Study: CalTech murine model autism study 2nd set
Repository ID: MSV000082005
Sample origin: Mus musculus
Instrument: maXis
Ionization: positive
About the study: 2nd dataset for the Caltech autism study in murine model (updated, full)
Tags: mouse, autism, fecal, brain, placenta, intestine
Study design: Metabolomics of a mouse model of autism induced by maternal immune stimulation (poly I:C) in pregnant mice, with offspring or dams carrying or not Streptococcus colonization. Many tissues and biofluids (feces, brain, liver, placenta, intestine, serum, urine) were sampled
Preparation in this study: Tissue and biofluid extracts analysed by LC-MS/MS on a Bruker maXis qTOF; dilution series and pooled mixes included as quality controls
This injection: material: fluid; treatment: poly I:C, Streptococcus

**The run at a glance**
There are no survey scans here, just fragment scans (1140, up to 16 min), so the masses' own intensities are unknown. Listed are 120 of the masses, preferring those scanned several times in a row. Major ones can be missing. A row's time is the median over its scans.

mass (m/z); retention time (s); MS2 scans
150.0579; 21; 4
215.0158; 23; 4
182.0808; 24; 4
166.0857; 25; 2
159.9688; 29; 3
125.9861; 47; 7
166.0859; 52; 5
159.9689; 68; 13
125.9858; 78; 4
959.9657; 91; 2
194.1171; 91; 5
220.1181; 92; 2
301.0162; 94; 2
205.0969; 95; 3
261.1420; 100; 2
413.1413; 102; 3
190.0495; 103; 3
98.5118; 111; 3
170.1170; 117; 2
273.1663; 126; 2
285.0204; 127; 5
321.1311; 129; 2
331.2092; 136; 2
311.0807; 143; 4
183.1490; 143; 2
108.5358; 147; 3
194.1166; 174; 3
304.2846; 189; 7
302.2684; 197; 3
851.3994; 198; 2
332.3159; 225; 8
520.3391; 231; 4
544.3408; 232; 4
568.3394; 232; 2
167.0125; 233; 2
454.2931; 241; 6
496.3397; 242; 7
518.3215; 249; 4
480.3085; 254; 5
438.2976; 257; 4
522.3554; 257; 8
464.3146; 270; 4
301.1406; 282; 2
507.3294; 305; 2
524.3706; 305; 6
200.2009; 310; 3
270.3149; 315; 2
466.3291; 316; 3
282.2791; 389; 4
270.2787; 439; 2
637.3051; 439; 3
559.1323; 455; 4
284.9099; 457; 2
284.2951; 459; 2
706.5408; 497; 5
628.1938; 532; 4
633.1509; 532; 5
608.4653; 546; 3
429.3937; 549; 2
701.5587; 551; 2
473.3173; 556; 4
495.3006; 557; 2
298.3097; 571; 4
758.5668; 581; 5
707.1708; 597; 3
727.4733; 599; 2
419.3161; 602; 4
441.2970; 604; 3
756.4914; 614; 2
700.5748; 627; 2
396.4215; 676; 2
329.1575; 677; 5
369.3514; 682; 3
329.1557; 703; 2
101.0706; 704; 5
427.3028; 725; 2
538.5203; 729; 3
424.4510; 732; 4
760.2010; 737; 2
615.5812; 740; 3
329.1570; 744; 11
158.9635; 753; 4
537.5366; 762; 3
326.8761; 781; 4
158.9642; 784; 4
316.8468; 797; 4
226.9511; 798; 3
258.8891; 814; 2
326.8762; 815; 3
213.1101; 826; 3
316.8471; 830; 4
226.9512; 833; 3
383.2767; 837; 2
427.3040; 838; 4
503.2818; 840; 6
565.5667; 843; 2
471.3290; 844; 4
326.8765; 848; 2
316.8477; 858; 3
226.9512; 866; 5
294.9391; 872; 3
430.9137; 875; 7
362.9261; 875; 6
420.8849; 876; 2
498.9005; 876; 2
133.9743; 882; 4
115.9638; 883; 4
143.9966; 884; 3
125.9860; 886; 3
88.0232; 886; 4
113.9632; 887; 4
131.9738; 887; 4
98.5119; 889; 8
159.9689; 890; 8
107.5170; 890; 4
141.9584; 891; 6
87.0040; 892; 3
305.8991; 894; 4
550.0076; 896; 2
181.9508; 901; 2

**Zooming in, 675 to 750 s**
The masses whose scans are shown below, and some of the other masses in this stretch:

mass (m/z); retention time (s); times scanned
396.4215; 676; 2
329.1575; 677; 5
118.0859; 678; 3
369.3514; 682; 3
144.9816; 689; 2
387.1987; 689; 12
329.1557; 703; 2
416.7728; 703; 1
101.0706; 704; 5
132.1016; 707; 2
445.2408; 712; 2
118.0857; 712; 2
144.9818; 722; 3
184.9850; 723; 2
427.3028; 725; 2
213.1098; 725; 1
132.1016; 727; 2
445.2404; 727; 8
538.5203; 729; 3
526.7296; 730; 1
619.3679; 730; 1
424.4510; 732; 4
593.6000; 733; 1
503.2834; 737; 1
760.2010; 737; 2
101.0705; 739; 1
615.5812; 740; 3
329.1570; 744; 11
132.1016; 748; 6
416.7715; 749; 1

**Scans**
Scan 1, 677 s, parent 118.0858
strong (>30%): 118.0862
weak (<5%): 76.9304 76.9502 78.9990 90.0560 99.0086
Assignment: Ion formula probably C5H12NO2+. This scan alone may not settle the call.

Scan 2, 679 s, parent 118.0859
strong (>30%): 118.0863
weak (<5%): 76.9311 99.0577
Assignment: Ion formula probably C5H12NO2+. This scan alone may not settle the call.

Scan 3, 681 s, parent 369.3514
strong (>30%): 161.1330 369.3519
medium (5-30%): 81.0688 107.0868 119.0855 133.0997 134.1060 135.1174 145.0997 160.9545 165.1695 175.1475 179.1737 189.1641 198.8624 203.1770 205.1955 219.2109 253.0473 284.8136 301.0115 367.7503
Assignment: Composition C27H45+; not identified further. This scan alone may not settle the call.

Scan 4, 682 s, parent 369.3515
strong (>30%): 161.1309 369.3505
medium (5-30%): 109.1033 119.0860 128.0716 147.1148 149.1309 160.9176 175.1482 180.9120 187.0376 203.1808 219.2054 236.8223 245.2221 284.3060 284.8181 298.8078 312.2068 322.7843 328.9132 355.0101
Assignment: Composition C27H45+; not identified further. This scan alone may not settle the call.

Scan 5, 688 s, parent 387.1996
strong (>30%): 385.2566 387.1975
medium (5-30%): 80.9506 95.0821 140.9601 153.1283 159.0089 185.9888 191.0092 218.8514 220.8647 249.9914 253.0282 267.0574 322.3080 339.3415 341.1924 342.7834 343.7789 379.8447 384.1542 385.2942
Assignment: Precursor loses CH2O2 to 341.1924. No formula scored well. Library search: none.

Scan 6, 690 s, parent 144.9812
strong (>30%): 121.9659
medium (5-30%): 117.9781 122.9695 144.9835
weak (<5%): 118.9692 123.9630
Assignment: Reads as inorganic or metal-containing ion. Confidence 0.80.

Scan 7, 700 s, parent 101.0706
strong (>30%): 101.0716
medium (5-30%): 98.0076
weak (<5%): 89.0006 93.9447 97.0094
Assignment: C4H9N2O+; most likely C4H8N2O as [M+H]+. No structure assigned.

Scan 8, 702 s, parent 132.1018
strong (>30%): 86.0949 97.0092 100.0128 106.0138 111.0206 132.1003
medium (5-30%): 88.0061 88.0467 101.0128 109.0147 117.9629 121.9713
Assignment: Composition C6H14NO2+; not identified further. This scan alone may not settle the call. Much of the strong signal is not assigned to this ion.

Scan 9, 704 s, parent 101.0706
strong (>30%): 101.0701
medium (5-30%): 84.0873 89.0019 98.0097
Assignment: Ion formula probably C4H9N2O+.

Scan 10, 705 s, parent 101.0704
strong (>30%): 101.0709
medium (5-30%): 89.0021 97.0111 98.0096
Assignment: Ion formula probably C4H9N2O+. This scan alone may not settle the call.

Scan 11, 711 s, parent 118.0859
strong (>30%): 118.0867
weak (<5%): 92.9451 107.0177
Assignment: Ion formula probably C5H12NO2+. This scan alone may not settle the call.

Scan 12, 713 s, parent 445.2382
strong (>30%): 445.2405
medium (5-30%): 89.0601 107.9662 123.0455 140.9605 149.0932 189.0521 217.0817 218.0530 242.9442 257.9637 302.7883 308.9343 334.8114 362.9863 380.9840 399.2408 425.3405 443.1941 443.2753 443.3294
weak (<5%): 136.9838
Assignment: No formula scored well. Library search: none.

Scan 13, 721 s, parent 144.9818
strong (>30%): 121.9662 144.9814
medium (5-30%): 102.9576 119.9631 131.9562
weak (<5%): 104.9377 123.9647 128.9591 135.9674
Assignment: C2H7ClO3P+; most likely C2H6ClO3P as [M+H]+. No structure assigned. Much of the strong signal is not assigned to this ion.

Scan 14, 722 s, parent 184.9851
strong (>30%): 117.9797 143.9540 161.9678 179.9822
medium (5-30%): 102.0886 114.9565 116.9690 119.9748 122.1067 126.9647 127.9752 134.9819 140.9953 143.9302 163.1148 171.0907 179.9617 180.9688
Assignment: Reads as inorganic or metal-containing ion. Confidence 0.80.

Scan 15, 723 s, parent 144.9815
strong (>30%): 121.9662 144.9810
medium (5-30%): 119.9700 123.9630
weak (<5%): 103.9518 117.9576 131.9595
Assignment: Reads as inorganic or metal-containing ion. Confidence 0.80.

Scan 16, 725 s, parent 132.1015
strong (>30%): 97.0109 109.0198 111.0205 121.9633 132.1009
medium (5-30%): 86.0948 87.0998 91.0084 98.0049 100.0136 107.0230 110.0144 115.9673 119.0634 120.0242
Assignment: Composition C6H14NO2+; not identified further. This scan alone may not settle the call. Much of the strong signal is not assigned to this ion.

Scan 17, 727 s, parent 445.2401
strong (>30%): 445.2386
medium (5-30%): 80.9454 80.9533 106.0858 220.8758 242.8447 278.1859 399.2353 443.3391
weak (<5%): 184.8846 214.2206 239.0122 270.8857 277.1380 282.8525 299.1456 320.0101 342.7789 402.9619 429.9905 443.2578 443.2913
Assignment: Precursor loses CH2O2 to 399.2353. No formula scored well. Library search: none.

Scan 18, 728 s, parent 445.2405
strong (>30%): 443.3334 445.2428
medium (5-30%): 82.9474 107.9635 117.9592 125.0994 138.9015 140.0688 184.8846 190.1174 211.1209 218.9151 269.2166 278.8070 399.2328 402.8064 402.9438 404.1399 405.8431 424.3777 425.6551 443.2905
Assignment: Precursor loses CH2O2 to 399.2328. No formula scored well. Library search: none.

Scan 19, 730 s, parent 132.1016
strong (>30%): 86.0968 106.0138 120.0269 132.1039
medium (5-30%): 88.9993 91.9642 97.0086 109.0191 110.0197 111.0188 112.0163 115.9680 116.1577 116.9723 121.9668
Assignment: Precursor loses CH2O2 to 86.0968. No formula scored well. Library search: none.

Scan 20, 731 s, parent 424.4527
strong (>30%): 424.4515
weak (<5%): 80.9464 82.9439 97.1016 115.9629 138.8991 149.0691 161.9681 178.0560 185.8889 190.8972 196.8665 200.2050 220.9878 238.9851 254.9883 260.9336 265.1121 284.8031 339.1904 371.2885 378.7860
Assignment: Ion formula probably C28H58NO+. This scan alone may not settle the call.

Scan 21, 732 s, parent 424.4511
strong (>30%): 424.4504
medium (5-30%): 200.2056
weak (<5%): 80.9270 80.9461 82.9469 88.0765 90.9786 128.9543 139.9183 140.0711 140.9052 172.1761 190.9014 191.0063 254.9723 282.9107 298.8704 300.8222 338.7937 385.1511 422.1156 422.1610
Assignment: Ion formula probably C28H58NO+. This scan alone may not settle the call.

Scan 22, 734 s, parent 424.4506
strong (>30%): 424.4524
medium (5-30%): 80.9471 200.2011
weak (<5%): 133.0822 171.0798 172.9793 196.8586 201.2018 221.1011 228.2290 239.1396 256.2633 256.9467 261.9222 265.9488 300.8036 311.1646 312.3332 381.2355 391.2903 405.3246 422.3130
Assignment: Ion formula probably C28H58NO+. This scan alone may not settle the call.

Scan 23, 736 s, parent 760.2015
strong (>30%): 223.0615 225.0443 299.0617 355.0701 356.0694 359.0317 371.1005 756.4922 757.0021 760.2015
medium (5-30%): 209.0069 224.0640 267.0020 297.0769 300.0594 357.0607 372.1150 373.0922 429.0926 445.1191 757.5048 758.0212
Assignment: Reads as siloxane background ion. This scan alone may not settle the call. Confidence 0.93.

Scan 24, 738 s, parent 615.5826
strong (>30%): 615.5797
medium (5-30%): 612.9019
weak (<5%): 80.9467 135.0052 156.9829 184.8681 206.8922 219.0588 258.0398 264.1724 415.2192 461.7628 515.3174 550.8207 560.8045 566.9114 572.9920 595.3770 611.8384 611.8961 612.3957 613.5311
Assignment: Composition C38H76N2NaO2+; not identified further. This ion alone may not settle the call.

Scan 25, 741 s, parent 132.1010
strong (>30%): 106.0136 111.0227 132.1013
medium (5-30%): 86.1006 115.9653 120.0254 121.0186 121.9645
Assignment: Composition C6H14NO2+; not identified further. Much of the strong signal is not assigned to this ion.

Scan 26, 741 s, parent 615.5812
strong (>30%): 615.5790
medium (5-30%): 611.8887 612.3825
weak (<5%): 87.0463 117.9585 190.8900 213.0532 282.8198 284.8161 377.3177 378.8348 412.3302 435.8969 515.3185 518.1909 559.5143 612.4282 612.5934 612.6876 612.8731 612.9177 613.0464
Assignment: Composition C38H76N2NaO2+; not identified further. This ion alone may not settle the call.

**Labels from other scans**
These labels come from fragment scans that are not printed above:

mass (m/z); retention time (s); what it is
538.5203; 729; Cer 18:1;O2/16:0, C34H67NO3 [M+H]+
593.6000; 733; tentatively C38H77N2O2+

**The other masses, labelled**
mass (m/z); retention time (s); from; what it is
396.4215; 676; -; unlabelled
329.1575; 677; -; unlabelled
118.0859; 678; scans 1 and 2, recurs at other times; tentatively C5H12NO2+ (perhaps background, or a peak's tail)
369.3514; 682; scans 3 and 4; probably C27H45+
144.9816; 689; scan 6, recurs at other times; probably an inorganic or metal-containing ion (perhaps background, or a peak's tail)
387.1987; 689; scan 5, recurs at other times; unlabelled (perhaps background, or a peak's tail)
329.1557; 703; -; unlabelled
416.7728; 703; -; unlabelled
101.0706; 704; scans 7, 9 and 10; probably C4H8N2O [M+H]+
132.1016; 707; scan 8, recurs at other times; probably C6H14NO2+ (the spectrum may be mixed) (perhaps background, or a peak's tail)
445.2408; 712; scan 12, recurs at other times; unlabelled (perhaps background, or a peak's tail)
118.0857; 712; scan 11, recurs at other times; tentatively C5H12NO2+ (perhaps background, or a peak's tail)
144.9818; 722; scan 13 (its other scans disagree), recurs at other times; probably C2H6ClO3P [M+H]+ (the spectrum may be mixed) (perhaps background, or a peak's tail)
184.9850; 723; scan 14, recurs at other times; probably an inorganic or metal-containing ion (perhaps background, or a peak's tail)
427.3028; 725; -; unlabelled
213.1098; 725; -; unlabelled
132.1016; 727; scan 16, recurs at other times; probably C6H14NO2+ (the spectrum may be mixed) (perhaps background, or a peak's tail)
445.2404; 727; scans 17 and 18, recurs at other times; unlabelled (perhaps background, or a peak's tail)
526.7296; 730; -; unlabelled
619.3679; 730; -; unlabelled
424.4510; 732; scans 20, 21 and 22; tentatively C28H58NO+
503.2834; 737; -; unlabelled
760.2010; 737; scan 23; probably a siloxane background ion
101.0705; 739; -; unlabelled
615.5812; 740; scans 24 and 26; probably C38H76N2NaO2+
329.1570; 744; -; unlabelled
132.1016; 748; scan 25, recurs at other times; probably C6H14NO2+ (the spectrum may be mixed) (perhaps background, or a peak's tail)
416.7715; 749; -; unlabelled